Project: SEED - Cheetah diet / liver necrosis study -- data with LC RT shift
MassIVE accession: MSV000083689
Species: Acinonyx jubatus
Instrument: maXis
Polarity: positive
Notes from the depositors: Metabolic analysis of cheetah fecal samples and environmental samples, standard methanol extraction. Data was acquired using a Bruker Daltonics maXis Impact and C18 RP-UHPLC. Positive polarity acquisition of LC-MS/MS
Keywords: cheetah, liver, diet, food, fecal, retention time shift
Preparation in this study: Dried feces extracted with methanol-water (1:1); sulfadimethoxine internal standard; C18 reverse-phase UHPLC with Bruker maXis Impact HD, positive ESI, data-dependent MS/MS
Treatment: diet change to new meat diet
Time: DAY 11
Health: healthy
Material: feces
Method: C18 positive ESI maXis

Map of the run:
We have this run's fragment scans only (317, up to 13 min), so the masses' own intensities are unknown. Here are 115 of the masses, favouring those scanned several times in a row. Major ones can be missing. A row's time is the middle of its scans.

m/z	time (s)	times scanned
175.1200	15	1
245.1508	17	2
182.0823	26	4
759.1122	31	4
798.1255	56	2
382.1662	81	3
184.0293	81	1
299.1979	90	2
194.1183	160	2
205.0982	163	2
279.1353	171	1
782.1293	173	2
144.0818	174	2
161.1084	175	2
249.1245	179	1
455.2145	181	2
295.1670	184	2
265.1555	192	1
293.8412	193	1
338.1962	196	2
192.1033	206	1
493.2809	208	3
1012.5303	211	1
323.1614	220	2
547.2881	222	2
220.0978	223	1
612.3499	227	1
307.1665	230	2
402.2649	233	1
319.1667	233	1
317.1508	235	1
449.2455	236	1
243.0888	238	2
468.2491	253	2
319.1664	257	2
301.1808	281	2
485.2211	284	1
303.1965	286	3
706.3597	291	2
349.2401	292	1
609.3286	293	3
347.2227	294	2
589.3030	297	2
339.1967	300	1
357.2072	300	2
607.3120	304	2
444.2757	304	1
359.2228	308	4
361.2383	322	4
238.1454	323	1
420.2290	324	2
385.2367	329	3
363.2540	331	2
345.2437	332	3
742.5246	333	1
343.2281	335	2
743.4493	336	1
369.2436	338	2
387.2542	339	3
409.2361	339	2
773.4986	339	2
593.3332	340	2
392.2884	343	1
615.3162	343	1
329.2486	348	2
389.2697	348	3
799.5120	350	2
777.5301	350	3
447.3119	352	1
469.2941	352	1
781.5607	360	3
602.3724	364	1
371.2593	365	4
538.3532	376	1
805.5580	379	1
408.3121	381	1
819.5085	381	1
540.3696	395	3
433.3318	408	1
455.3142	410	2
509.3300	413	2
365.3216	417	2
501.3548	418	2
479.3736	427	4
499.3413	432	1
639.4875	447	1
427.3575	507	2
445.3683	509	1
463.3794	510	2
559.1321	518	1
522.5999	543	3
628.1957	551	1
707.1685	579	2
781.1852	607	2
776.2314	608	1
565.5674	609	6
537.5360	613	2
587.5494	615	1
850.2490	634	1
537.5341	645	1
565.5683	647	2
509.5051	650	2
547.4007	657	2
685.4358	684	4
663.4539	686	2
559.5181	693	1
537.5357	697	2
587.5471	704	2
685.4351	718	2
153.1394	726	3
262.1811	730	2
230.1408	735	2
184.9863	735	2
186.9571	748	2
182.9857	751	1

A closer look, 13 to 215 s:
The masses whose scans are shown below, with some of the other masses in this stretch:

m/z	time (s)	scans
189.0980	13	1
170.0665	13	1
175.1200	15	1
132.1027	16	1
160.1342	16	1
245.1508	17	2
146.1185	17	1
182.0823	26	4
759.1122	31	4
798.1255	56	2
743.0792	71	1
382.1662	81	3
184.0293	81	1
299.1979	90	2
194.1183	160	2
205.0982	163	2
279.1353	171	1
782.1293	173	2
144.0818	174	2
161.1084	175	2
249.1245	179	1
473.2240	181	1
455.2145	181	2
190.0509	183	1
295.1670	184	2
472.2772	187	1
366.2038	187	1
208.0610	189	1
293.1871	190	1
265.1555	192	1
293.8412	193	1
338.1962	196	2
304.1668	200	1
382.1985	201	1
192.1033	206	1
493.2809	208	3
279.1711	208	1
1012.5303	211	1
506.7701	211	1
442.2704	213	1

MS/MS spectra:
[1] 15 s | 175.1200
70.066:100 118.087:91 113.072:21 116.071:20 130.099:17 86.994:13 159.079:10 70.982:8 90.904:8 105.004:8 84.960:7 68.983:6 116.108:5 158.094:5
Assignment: [M+H]+ of C6H14N4O2; a weak lead is Arginine, NC(N)=NCCCC(N)C(=O)O or something close to it. Class: Carboxylic acids and derivatives.
Structure candidates for C6H14N4O2 [M+H]+, most likely first: 0.34 Arginine, NC(N)=NCCCC(N)C(=O)O; 0.66 none of these
Peak formulas, by exact mass: m/z 70.066 C4H8N+; m/z 113.072 C5H9N2O+ (loss of CH6N2O); m/z 116.071 C5H10NO2+ (loss of CH5N3); m/z 118.087 C5H12NO2+ (loss of CH3N3); m/z 130.099 C5H12N3O+ (loss of CH3NO); m/z 158.094 C6H12N3O2+ (loss of NH3)

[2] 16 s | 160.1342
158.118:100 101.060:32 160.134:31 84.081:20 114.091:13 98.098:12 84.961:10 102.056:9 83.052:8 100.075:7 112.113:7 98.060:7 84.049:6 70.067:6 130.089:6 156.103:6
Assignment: The ion is C8H18NO2+.

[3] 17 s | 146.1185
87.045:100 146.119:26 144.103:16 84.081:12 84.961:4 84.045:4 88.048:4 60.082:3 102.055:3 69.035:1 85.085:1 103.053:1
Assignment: [M]+ of C7H16NO2; best candidate, uncertain: Acetylcholine, CC(=O)OCC[N+](C)(C)C.
Structure candidates for C7H16NO2 [M]+, most likely first: 0.57 Acetylcholine, CC(=O)OCC[N+](C)(C)C; 0.09 Deoxycarnitine, C[N+](C)(C)CCCC(=O)O; 0.34 none of these
Peak formulas, by exact mass: m/z 84.045 C4H6NO+; m/z 84.081 C5H10N+ (loss of C2H6O2); m/z 87.045 C4H7O2+ (loss of C3H9N); m/z 146.119 C7H16NO2+ precursor

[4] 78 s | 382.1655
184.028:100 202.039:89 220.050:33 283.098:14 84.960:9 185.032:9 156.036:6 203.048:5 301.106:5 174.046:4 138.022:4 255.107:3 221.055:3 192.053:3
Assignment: Candidate ion formulas, none certain: C15H29NO8P+ 0.16.

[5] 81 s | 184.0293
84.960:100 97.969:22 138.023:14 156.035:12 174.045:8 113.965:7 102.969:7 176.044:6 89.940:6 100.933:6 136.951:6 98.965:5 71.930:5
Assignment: Reads as inorganic or metal-containing ion.

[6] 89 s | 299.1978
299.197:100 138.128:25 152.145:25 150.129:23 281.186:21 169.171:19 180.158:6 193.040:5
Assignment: Likely formula C15H26N2O4 ([M+H]+, ion C15H27N2O4+). Class: Quinolizidines. A better scan would help confirm this.
Structure candidates for C15H26N2O4 [M+H]+, most likely first: 0.14 O=C(O)CCC(O)C(=O)NCC1CCCN2CCCCC12 (in silico); 0.86 none of these
Peak formulas, by exact mass: m/z 138.128 C9H16N+; m/z 150.129 C10H16N+; m/z 152.145 C10H18N+; m/z 169.171 C10H21N2+; m/z 281.186 C15H25N2O3+ (loss of H2O); m/z 299.197 C15H27N2O4+ precursor

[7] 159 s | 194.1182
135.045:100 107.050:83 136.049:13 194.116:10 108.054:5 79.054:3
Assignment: Ion formula probably C11H16NO2+.
Peak formulas, by exact mass: m/z 107.050 C7H7O+ (loss of C4H9NO); m/z 135.045 C8H7O2+ (loss of C3H9N)

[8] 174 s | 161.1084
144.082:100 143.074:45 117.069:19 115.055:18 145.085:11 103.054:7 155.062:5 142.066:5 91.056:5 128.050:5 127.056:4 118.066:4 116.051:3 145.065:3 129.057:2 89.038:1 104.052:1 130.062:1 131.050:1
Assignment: Likely Tryptamine, NCCc1c[nH]c2ccccc12 (C10H12N2, [M+H]+). Class: Indoles and derivatives.
Structure candidates for C10H12N2 [M+H]+, most likely first: 0.83 Tryptamine, NCCc1c[nH]c2ccccc12; 0.17 none of these
Peak formulas, by exact mass: m/z 91.056 C7H7+ (loss of C3H6N2); m/z 103.054 C8H7+ (loss of C2H6N2); m/z 115.055 C9H7+ (loss of CH6N2); m/z 117.069 C9H9+ (loss of CH4N2); m/z 144.082 C10H10N+ (loss of NH3)

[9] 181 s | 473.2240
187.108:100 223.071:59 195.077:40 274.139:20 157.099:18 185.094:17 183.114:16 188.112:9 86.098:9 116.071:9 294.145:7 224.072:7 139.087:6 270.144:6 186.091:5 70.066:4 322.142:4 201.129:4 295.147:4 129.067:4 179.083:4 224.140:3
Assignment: By mass alone: 116.071 C5H10NO2+, 86.098 C5H12N+.

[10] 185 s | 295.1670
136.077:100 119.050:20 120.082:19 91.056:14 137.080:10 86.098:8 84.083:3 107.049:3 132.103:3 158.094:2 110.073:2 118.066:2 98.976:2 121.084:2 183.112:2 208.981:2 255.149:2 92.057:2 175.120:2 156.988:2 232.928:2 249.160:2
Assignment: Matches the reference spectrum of H-Tyr-Leu-OH. Formula C15H22N2O4, ion [M+H]+, structure CC(C)CC(NC(=O)C(N)Cc1ccc(O)cc1)C(=O)O. The isomer H-Tyr-Ile-OH (CCC(C)C(NC(=O)C(N)Cc1ccc(O)cc1)C(=O)O) fits about as well.
Peak formulas, by exact mass: m/z 84.083 C5H10N+; m/z 86.098 C5H12N+; m/z 91.056 C7H7+; m/z 119.050 C8H7O+; m/z 120.082 C8H10N+; m/z 132.103 C6H14NO2+; m/z 136.077 C8H10NO+; m/z 249.160 C14H21N2O2+ (loss of CH2O2)

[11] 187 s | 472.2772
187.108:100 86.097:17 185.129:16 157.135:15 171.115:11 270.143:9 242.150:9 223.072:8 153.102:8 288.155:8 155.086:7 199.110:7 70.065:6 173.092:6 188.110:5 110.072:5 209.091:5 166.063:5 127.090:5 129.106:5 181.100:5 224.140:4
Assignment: Likely formula C21H37N5O7 ([M+H]+, ion C21H38N5O7+). Class: Polypeptides.
Structure candidates for C21H37N5O7 [M+H]+, most likely first: 0.08 CC(C)CC(N)C(=O)NC(C)C(=O)NC(C(=O)N1CCCC1C(=O)NC(C)C(=O)O)C(C)O (in silico); 0.03 CCC(C)C(N)C(=O)NC(C)C(=O)NC(C(=O)N1CCCC1C(=O)NC(C)C(=O)O)C(C)O (in silico); 0.89 none of these
Peak formulas, by exact mass: m/z 70.065 C4H8N+; m/z 86.097 C5H12N+; m/z 110.072 C5H8N3+; m/z 153.102 C8H13N2O+; m/z 155.086 C12H11+; m/z 157.135 C8H17N2O+; m/z 166.063 C7H8N3O2+; m/z 171.115 C8H15N2O2+; m/z 181.100 C9H13N2O2+; m/z 185.129 C9H17N2O2+; m/z 187.108 C8H15N2O3+; m/z 199.110 C9H15N2O3+; m/z 224.140 C11H18N3O2+; m/z 242.150 C11H20N3O3+; m/z 270.143 C7H20N5O6+

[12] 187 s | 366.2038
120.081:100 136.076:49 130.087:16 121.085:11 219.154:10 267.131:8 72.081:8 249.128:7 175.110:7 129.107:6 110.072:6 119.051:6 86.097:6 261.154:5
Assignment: Likely formula C18H27N3O5 ([M+H]+, ion C18H28N3O5+).
Peak formulas, by exact mass: m/z 72.081 C4H10N+; m/z 86.097 C5H12N+; m/z 110.072 C5H8N3+; m/z 119.051 C8H7O+; m/z 120.081 C8H10N+; m/z 130.087 C6H12NO2+; m/z 136.076 C8H10NO+; m/z 175.110 C7H15N2O3+

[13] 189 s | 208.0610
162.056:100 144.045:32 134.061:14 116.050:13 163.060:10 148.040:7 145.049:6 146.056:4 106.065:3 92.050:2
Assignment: Likely formula C10H9NO4 ([M+H]+, ion C10H10NO4+). Class: Indoles and derivatives.
Structure candidates for C10H9NO4 [M+H]+, most likely first: 0.14 2-(7-hydroxy-2-oxo-1,3-dihydroindol-3-yl)acetic acid, O=C(O)CC1C(=O)Nc2c(O)cccc21; 0.05 2-(6-hydroxy-2-oxo-1,3-dihydroindol-3-yl)acetic acid, O=C(O)CC1C(=O)Nc2cc(O)ccc21; 0.03 2-(5-hydroxy-2-oxo-1,3-dihydroindol-3-yl)acetic acid, O=C(O)CC1C(=O)Nc2ccc(O)cc21 (in silico); 0.78 none of these
Peak formulas, by exact mass: m/z 116.050 C8H6N+ (loss of C2H4O4); m/z 134.061 C8H8NO+ (loss of C2H2O3); m/z 144.045 C9H6NO+ (loss of CH2O2 + H2O); m/z 148.040 C8H6NO2+ (loss of C2H4O2); m/z 162.056 C9H8NO2+ (loss of CH2O2)

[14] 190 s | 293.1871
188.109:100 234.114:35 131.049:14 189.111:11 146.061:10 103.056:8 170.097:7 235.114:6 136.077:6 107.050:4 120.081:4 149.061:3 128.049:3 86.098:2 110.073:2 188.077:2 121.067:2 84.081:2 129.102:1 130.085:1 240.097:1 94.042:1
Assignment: Likely formula C16H25N2O3 ([M]+, ion C16H25N2O3+).
Structure candidates for C16H25N2O3 [M]+, most likely first: 0.22 C[N+](C)(C)CCCC(=O)NC(Cc1ccccc1)C(=O)O (in silico); 0.78 none of these
Peak formulas, by exact mass: m/z 103.056 C8H7+; m/z 107.050 C7H7O+; m/z 131.049 C9H7O+; m/z 136.077 C8H10NO+; m/z 146.061 C9H8NO+; m/z 188.109 C12H14NO+; m/z 234.114 C13H16NO3+ (loss of C3H9N)

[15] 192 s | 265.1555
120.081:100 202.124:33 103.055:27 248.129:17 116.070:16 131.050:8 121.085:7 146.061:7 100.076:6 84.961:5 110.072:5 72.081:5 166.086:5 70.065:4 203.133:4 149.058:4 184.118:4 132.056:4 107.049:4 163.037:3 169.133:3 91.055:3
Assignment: The ion is C14H21N2O3+. Class: Carboxylic acids and derivatives.
Peak formulas, by exact mass: m/z 70.065 C4H8N+; m/z 72.081 C4H10N+; m/z 100.076 C5H10NO+; m/z 103.055 C8H7+; m/z 116.070 C5H10NO2+; m/z 120.081 C8H10N+; m/z 131.050 C9H7O+; m/z 146.061 C9H8NO+; m/z 166.086 C9H12NO2+ (loss of C5H9NO); m/z 202.124 C13H16NO+ (loss of CH5NO2); m/z 248.129 C14H18NO3+ (loss of NH3)

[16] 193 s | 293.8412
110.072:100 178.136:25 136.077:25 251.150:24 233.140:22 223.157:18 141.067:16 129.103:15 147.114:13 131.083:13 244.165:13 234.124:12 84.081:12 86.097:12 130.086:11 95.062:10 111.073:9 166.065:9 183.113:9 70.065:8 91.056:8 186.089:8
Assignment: By mass alone: 91.056 C7H7+, 86.097 C5H12N+, 84.081 C5H10N+, 70.065 C4H8N+.

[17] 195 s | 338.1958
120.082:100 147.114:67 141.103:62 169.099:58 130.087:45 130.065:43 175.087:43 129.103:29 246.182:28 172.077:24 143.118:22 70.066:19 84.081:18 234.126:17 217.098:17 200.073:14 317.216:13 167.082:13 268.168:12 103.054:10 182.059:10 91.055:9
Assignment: [M+Na]+ of C16H29NO5; best candidate, uncertain: COC(=O)CCC(=O)OCCN1C(C)(C)CC(O)CC1(C)C. Another ion of the same compound would help confirm this.
Peak formulas, by exact mass: m/z 70.066 C4H8N+; m/z 84.081 C5H10N+; m/z 91.055 C7H7+; m/z 120.082 C8H10N+; m/z 130.087 C6H12NO2+; m/z 172.077 C11H10NO+; m/z 246.182 C14H25NNaO+ (loss of C2H4O4)

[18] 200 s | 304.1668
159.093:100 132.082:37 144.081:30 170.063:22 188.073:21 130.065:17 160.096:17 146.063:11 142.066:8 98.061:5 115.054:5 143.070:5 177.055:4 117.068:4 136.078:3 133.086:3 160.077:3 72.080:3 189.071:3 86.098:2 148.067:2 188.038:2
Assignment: Likely tryptophylvaline, CC(C)C(NC(=O)C(N)Cc1c[nH]c2ccccc12)C(=O)O or a close isomer (C16H21N3O3, [M+H]+).
Peak formulas, by exact mass: m/z 98.061 C5H8NO+; m/z 115.054 C9H7+; m/z 130.065 C9H8N+; m/z 132.082 C9H10N+; m/z 142.066 C10H8N+; m/z 143.070 C7H11O3+; m/z 144.081 C10H10N+; m/z 146.063 C9H8NO+; m/z 159.093 C10H11N2+; m/z 188.073 C11H10NO2+

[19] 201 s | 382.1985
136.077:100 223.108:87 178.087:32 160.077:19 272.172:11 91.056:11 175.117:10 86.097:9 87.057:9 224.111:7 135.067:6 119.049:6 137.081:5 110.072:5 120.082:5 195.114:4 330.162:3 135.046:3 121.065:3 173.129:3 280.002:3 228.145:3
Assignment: [M+H]+ of C18H27N3O6; a weak lead is Ser-Tyr-Ile, CCC(C)C(NC(=O)C(Cc1ccc(O)cc1)NC(=O)C(N)CO)C(=O)O or something close to it.
Structure candidates for C18H27N3O6 [M+H]+, most likely first: 0.17 Ser-Tyr-Ile, CCC(C)C(NC(=O)C(Cc1ccc(O)cc1)NC(=O)C(N)CO)C(=O)O; 0.13 Ser-Tyr-Leu, CC(C)CC(NC(=O)C(Cc1ccc(O)cc1)NC(=O)C(N)CO)C(=O)O; 0.70 none of these
Peak formulas, by exact mass: m/z 86.097 C5H12N+; m/z 87.057 C3H7N2O+; m/z 91.056 C7H7+; m/z 110.072 C5H8N3+; m/z 119.049 C8H7O+; m/z 120.082 C8H10N+; m/z 135.067 C5H11O4+; m/z 136.077 C8H10NO+; m/z 160.077 C10H10NO+; m/z 178.087 C10H12NO2+; m/z 223.108 C11H15N2O3+

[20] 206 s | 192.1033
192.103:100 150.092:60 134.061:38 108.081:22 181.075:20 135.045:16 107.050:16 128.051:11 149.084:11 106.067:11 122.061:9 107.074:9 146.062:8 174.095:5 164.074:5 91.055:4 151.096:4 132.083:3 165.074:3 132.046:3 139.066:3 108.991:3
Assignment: The ion is C11H14NO2+. Class: Pyridines and derivatives.
Peak formulas, by exact mass: m/z 91.055 C7H7+; m/z 106.067 C7H8N+ (loss of C4H6O2); m/z 107.050 C7H7O+ (loss of C4H7NO); m/z 108.081 C7H10N+ (loss of C4H4O2); m/z 122.061 C7H8NO+ (loss of C4H6O); m/z 128.051 C9H6N+; m/z 132.046 C8H6NO+ (loss of C3H8O); m/z 132.083 C9H10N+ (loss of C2H4O2); m/z 134.061 C8H8NO+ (loss of C3H6O); m/z 135.045 C8H7O2+ (loss of C3H7N); m/z 146.062 C9H8NO+ (loss of C2H6O); m/z 150.092 C9H12NO+ (loss of C2H2O); m/z 192.103 C11H14NO2+ precursor

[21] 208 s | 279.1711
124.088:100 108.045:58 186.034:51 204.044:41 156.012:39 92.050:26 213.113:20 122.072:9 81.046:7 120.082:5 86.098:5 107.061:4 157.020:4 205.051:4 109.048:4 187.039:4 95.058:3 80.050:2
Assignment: [M+H]+ of C15H22N2O3; a weak lead is H-Leu-Phe-OH, CC(C)CC(N)C(=O)NC(Cc1ccccc1)C(=O)O or something close to it.
Structure candidates for C15H22N2O3 [M+H]+, most likely first: 0.43 H-Leu-Phe-OH, CC(C)CC(N)C(=O)NC(Cc1ccccc1)C(=O)O; 0.08 H-Ile-Phe, CCC(C)C(N)C(=O)NC(Cc1ccccc1)C(=O)O; 0.49 none of these
Peak formulas, by exact mass: m/z 81.046 C4H5N2+; m/z 86.098 C5H12N+; m/z 92.050 C6H6N+; m/z 107.061 C6H7N2+; m/z 108.045 C6H6NO+; m/z 120.082 C8H10N+

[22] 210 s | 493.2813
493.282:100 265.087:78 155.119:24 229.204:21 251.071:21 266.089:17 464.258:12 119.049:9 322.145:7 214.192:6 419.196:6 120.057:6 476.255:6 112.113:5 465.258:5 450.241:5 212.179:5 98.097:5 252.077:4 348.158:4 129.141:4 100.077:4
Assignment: [M+H]+ of C28H36N4O4; a weak lead is O=C1C2c3cc(ccc3OC2c2ccc(O)cc2)C2CC(O)=NCCCN1CCCCNCCCN2 or something close to it.
Structure candidates for C28H36N4O4 [M+H]+, most likely first: 0.35 O=C1C2c3cc(ccc3OC2c2ccc(O)cc2)C2CC(O)=NCCCN1CCCCNCCCN2; 0.12 O=C1CC2NCCCNCCCCN(CCCN1)C(=O)C=Cc1ccc(O)c(c1)Oc1ccc2cc1; 0.11 O=C1CC2NCCCNCCCCN(CCCN1)C(=O)C1c3c(cccc32)OC1c1ccc(O)cc1; 0.06 O=C1CC2NCCCCNCCCN(CCCN1)C(=O)C1c3cc2ccc3OC1c1ccc(O)cc1; 0.36 none of these
Peak formulas, by exact mass: m/z 98.097 C6H12N+; m/z 100.077 C5H10NO+; m/z 112.113 C7H14N+; m/z 119.049 C8H7O+; m/z 120.057 C6H6N3+; m/z 155.119 C8H15N2O+; m/z 214.192 C11H24N3O+; m/z 229.204 C11H25N4O+; m/z 251.071 C16H11O3+; m/z 265.087 C17H13O3+; m/z 322.145 C20H20NO3+; m/z 419.196 C25H27N2O4+ (loss of C3H10N2); m/z 450.241 C26H32N3O4+ (loss of C2H5N); m/z 464.258 C27H34N3O4+ (loss of CH3N); m/z 476.255 C28H34N3O4+ (loss of NH3); m/z 493.282 C28H37N4O4+ precursor

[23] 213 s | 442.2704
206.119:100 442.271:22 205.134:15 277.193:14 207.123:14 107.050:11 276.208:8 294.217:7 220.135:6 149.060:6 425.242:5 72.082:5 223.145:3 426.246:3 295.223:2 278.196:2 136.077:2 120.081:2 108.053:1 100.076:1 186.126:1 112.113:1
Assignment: Likely formula C25H35N3O4 ([M+H]+, ion C25H36N3O4+).
Structure candidates for C25H35N3O4 [M+H]+, most likely first: 0.11 NCCCCN(CCCNC(=O)CCc1ccc(O)cc1)C(=O)CCc1ccc(O)cc1 (in silico); 0.05 O=C(CCc1ccc(O)cc1)NCCCCNCCCNC(=O)CCc1ccc(O)cc1 (in silico); 0.84 none of these
Peak formulas, by exact mass: m/z 72.082 C4H10N+; m/z 107.050 C7H7O+; m/z 149.060 C9H9O2+; m/z 205.134 C12H17N2O+; m/z 206.119 C12H16NO2+; m/z 220.135 C13H18NO2+; m/z 276.208 C16H26N3O+; m/z 277.193 C16H25N2O2+; m/z 294.217 C16H28N3O2+; m/z 425.242 C25H33N2O4+ (loss of NH3); m/z 442.271 C25H36N3O4+ precursor

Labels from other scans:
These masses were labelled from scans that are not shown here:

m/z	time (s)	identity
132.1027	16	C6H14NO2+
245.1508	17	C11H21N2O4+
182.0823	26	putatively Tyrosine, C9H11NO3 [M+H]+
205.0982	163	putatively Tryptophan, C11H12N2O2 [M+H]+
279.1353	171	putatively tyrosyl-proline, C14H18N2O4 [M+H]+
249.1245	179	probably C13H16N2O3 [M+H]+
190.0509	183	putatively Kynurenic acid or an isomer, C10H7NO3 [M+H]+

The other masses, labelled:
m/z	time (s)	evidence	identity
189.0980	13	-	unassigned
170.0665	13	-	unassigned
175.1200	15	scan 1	tentatively Arginine or an isomer, C6H14N4O2 [M+H]+
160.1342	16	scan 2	probably C8H18NO2+
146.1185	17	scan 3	tentatively Acetylcholine, C7H16NO2 [M]+
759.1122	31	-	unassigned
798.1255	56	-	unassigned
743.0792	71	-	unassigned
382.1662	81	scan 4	unassigned
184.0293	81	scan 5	probably an inorganic or metal-containing ion
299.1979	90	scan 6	probably C15H26N2O4 [M+H]+
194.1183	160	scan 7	tentatively C11H16NO2+
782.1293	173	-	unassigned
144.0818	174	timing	probably [M+H-NH3]+ of the molecule that gives 161.1084 (likely Tryptamine)
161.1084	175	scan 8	likely Tryptamine, C10H12N2 [M+H]+
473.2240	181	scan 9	unassigned
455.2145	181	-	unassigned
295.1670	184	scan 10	putatively H-Tyr-Leu-OH or an isomer, C15H22N2O4 [M+H]+
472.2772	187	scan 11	probably C21H37N5O7 [M+H]+
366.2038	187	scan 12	probably C18H27N3O5 [M+H]+
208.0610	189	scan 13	probably C10H9NO4 [M+H]+
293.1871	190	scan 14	probably C16H25N2O3 [M]+
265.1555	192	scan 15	C14H21N2O3+
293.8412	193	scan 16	unassigned
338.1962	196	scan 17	tentatively COC(=O)CCC(=O)OCCN1C(C)(C)CC(O)CC1(C)C, C16H29NO5 [M+Na]+, usually a lab contaminant
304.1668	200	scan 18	likely tryptophylvaline or an isomer, C16H21N3O3 [M+H]+
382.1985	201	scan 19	tentatively Ser-Tyr-Ile or an isomer, C18H27N3O6 [M+H]+
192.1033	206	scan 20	C11H14NO2+
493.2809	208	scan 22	tentatively O=C1C2c3cc(ccc3OC2c2ccc(O)cc2)C2CC(O)=NCCCN1CCCCNCCCN2 or an isomer, C28H36N4O4 [M+H]+
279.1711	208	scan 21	tentatively H-Leu-Phe-OH or an isomer, C15H22N2O3 [M+H]+
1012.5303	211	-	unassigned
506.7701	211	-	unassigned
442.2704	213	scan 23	probably C25H35N3O4 [M+H]+

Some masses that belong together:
- At 175 s, 2 masses probably come from one molecule, likely Tryptamine (C10H12N2): 161.1084 [M+H]+ and 144.0818 [M+H-NH3]+.